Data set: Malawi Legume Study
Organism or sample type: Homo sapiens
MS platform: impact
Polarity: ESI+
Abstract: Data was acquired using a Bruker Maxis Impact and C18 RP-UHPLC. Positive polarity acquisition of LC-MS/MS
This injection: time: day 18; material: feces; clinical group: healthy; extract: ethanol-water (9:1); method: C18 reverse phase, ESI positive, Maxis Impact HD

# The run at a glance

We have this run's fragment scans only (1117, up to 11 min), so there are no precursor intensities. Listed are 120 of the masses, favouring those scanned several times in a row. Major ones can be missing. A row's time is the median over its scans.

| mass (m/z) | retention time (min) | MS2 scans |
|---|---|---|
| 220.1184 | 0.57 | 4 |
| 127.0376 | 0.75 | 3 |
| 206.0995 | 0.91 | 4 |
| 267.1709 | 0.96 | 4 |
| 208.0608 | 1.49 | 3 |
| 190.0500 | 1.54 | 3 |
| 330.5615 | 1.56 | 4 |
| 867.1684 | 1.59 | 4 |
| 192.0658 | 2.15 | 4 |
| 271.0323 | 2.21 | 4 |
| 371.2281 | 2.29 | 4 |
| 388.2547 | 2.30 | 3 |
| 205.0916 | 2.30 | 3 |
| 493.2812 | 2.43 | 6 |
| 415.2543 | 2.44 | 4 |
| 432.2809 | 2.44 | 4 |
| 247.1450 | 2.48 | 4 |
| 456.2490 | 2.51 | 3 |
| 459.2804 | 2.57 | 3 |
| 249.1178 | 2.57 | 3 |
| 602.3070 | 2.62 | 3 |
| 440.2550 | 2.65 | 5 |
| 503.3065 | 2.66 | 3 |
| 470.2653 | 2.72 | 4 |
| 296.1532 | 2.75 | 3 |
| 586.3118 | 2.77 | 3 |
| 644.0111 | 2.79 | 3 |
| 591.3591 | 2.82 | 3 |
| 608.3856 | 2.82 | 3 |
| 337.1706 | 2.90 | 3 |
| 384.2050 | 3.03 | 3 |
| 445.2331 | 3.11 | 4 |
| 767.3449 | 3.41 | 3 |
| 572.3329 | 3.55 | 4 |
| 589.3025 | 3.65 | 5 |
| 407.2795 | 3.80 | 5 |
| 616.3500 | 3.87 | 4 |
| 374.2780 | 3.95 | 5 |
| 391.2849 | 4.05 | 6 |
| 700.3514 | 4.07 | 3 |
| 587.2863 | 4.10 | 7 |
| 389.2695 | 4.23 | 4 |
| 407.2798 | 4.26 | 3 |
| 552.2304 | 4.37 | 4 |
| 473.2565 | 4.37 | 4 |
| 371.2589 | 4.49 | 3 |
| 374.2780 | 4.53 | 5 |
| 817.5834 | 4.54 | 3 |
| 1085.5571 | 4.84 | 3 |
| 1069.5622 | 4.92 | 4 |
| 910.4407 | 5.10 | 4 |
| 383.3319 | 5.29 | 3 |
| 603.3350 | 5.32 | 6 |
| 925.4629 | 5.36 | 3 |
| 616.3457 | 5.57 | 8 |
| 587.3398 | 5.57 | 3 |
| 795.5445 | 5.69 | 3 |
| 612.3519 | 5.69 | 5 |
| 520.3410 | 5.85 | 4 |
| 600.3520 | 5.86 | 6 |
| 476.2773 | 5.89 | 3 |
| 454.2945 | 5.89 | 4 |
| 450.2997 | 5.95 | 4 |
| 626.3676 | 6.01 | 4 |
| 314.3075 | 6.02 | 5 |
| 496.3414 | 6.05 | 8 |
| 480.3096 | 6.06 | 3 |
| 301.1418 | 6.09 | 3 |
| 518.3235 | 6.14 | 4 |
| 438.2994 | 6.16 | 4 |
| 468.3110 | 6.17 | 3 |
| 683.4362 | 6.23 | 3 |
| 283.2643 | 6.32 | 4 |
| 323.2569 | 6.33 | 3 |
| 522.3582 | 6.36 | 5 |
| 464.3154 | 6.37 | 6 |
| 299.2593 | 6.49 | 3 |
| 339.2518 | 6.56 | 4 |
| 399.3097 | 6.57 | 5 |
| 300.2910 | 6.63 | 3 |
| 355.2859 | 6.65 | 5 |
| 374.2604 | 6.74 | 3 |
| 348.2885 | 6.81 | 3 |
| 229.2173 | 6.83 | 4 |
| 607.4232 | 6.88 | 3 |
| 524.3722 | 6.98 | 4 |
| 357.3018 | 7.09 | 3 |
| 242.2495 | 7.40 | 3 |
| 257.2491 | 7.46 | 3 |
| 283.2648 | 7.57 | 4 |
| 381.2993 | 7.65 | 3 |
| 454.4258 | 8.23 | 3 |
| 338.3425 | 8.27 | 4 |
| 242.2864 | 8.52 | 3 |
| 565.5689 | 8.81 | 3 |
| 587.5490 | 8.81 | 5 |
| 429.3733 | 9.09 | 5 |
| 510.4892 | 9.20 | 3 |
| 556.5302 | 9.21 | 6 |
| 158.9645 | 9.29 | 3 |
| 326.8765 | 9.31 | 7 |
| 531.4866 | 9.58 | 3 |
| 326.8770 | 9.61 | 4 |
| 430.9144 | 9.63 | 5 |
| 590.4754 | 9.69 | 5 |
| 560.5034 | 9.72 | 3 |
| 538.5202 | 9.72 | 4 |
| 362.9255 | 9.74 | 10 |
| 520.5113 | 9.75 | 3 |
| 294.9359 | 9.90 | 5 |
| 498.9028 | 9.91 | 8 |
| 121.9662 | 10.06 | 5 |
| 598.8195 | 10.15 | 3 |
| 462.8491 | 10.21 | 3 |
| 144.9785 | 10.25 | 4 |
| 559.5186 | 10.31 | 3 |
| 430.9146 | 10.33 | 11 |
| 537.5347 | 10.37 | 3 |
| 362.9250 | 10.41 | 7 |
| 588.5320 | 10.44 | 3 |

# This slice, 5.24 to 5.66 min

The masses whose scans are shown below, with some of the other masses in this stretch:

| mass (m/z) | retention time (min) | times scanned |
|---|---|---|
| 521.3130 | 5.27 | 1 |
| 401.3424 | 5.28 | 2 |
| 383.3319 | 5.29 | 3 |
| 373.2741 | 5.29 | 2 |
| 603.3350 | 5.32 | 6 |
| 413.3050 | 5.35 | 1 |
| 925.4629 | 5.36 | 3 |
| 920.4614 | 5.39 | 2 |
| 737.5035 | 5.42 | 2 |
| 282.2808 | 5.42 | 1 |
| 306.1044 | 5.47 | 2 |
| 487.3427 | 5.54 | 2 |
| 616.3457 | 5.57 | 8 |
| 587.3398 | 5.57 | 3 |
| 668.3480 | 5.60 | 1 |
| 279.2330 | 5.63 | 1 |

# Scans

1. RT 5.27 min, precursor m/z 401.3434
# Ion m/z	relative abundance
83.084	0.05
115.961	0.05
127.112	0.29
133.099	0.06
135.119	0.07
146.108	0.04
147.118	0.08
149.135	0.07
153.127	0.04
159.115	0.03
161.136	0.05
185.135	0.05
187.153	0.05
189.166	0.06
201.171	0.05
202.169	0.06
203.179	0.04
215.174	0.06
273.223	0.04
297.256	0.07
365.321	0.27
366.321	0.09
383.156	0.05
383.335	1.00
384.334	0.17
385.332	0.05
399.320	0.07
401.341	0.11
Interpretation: The ion is C27H45O2+. This scan alone may not settle the call.

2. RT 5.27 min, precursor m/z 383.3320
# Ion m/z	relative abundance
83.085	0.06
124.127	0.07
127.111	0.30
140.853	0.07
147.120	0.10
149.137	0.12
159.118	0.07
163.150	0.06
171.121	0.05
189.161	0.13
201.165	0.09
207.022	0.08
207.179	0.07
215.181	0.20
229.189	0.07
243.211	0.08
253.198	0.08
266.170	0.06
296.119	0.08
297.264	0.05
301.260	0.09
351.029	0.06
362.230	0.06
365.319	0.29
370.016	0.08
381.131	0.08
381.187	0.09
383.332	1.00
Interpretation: Ion formula probably C27H43O+.

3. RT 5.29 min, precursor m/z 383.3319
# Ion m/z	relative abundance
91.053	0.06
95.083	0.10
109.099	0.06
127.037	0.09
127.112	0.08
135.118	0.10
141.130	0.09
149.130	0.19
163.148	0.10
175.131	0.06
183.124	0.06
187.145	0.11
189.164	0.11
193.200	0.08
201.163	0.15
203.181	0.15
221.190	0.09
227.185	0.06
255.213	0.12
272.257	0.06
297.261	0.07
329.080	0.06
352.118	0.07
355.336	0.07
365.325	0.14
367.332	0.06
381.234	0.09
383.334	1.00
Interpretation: The ion is C27H43O+.

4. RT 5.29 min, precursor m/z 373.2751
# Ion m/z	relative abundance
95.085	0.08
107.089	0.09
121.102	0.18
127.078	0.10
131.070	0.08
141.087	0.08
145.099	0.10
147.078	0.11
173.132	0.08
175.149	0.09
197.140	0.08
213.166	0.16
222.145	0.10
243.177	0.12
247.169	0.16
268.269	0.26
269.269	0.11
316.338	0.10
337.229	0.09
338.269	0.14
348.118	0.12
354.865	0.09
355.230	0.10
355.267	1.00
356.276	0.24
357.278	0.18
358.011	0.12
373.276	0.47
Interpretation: Ion formula probably C24H37O3+.

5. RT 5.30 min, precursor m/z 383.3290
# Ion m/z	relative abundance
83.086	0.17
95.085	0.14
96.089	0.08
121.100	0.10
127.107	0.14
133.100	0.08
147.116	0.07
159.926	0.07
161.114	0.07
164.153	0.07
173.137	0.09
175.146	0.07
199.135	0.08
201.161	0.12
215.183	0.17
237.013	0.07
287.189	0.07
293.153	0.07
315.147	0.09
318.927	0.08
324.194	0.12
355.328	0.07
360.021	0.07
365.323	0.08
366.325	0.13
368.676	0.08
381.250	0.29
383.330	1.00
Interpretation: The ion is C27H43O+. This scan alone may not settle the call.

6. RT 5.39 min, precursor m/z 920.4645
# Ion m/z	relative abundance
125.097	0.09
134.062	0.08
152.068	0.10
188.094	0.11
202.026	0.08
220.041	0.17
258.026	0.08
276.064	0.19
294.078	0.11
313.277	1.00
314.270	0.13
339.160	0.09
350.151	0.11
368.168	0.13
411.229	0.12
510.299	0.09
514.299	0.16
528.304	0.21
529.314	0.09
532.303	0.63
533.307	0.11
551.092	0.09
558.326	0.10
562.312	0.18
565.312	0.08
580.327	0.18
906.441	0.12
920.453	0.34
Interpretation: No annotation.

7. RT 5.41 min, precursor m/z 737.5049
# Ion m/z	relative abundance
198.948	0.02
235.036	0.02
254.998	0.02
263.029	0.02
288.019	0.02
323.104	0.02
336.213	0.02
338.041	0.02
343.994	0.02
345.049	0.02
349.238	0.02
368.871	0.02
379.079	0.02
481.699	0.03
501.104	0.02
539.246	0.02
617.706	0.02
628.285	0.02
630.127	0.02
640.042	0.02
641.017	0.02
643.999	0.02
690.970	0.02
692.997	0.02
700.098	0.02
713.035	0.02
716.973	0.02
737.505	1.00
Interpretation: The ion is C36H74NaO13+. This ion alone may not settle the call.

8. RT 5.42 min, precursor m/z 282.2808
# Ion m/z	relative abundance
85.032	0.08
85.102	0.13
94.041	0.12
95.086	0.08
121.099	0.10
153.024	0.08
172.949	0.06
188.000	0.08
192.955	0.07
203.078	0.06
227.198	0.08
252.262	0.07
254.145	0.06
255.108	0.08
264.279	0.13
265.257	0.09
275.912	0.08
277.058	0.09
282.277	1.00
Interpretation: Ion formula probably C18H36NO+. This scan alone may not settle the call.

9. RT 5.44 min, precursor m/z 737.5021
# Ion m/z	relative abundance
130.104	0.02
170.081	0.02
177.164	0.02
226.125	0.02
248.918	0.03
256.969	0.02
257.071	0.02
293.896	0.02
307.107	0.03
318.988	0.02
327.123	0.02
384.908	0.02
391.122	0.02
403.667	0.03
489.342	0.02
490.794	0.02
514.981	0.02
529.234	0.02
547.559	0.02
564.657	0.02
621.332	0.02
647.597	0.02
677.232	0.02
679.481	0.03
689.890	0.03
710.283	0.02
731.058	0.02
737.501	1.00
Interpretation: Ion formula probably C36H74NaO13+. This ion alone may not settle the call.

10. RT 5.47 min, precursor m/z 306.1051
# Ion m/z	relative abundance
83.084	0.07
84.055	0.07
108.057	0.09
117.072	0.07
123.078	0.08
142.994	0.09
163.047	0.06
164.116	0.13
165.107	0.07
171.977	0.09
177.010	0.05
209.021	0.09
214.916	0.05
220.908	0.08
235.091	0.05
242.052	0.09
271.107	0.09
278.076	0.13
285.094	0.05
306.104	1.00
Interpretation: Ion formula probably C11H21N3O3PS+. This scan alone may not settle the call.

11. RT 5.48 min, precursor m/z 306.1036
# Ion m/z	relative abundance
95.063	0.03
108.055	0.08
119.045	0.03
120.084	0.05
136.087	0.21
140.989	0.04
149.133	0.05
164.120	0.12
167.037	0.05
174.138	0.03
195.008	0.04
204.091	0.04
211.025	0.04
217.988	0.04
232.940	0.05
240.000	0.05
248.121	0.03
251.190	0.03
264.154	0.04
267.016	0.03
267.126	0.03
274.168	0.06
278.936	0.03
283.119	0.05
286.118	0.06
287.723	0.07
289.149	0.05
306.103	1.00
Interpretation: Tentatively CCN(CC)c1nc(C)cc(OP(=S)(OC)OC)n1 (C11H20N3O3PS, [M+H]+).

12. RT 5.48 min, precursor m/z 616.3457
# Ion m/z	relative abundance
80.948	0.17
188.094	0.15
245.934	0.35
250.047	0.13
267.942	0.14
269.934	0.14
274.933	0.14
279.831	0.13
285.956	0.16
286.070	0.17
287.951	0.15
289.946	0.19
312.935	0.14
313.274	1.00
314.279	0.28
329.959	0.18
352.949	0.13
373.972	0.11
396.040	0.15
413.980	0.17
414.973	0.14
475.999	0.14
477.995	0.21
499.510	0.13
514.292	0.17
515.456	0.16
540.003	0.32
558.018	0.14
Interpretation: Ion formula probably C27H55NO12P+. This scan alone may not settle the call. Some main peaks are unassigned, so the spectrum may be mixed.

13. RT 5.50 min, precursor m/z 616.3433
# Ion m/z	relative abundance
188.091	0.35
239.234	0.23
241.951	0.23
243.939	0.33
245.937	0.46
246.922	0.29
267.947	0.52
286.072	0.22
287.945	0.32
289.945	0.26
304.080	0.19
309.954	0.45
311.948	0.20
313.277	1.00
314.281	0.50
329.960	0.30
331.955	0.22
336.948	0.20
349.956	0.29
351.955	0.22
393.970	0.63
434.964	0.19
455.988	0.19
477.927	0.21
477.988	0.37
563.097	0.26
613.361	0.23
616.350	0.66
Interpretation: Ion formula probably C27H55NO12P+. This scan alone may not settle the call. Some main peaks are unassigned, so the spectrum may be mixed.

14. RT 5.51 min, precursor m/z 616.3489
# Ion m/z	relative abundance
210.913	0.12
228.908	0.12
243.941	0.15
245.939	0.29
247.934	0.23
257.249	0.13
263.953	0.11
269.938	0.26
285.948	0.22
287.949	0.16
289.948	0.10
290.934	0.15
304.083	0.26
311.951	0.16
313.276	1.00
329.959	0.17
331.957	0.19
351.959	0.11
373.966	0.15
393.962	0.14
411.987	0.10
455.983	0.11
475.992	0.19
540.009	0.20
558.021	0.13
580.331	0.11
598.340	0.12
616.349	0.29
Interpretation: Ion formula probably C27H55NO12P+. This scan alone may not settle the call.

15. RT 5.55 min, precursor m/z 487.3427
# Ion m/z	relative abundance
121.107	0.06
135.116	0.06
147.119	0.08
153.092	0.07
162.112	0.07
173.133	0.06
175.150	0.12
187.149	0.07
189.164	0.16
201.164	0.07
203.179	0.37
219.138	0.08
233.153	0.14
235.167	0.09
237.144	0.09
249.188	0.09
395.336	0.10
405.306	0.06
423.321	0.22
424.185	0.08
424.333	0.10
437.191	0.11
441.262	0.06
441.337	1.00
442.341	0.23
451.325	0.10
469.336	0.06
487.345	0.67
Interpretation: C30H47O5+; most likely C30H46O5 as [M+H]+. No structure assigned.
Peaks:
  487.345 precursor
  441.337 C29H45O3+
  233.153 C15H21O2+
  219.138 C14H19O2+
  203.179 C15H23+
  201.164 C15H21+
  189.164 C14H21+
  187.149 C14H19+
  173.133 C13H17+
  153.092 C9H13O2+
  135.116 C10H15+

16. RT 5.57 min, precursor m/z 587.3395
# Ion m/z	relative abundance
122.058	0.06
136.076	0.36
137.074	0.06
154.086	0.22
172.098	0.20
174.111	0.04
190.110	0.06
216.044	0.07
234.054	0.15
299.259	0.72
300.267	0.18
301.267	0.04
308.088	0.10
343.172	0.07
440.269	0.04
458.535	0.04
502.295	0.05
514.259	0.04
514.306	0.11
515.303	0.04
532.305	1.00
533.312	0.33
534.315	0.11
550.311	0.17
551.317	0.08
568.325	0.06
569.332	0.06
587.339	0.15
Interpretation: Not annotated.

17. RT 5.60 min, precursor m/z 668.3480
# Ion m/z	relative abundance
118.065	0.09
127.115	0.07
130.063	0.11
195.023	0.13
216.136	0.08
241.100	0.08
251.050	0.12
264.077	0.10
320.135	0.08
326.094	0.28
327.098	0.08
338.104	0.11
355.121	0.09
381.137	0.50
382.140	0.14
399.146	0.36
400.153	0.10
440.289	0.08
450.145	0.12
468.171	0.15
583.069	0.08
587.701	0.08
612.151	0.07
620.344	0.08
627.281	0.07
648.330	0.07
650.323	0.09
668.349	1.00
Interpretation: Precursor loses CH4S to 620.344. Fragments with one fitting formula: 118.065 C8H8N+.

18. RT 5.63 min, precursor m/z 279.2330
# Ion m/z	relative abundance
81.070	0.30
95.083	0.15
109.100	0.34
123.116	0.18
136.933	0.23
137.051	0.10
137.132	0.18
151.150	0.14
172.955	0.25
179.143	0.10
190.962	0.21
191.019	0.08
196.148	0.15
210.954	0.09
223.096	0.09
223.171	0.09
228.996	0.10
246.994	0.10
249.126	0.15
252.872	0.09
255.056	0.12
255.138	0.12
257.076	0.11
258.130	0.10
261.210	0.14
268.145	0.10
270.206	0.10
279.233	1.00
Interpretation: Ion formula probably C18H31O2+.

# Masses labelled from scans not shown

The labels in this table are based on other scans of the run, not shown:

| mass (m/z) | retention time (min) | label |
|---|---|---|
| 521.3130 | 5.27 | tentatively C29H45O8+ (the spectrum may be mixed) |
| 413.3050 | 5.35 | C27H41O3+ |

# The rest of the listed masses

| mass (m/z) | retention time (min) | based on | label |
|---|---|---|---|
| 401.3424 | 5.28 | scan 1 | probably C27H45O2+ |
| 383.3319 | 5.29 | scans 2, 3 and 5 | tentatively C27H43O+ |
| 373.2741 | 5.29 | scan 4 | tentatively C24H37O3+ |
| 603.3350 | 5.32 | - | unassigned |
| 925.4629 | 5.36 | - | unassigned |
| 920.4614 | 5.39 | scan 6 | unassigned |
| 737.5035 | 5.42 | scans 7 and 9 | probably C36H74NaO13+ |
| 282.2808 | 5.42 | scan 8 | tentatively C18H36NO+ |
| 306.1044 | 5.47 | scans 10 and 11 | tentatively CCN(CC)c1nc(C)cc(OP(=S)(OC)OC)n1, C11H20N3O3PS [M+H]+ |
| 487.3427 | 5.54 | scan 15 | probably C30H46O5 [M+H]+ |
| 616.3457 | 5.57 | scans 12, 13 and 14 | tentatively C27H55NO12P+ (the spectrum may be mixed) |
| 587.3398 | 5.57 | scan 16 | unassigned |
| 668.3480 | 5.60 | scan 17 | unassigned |
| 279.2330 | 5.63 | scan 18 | tentatively C18H31O2+ |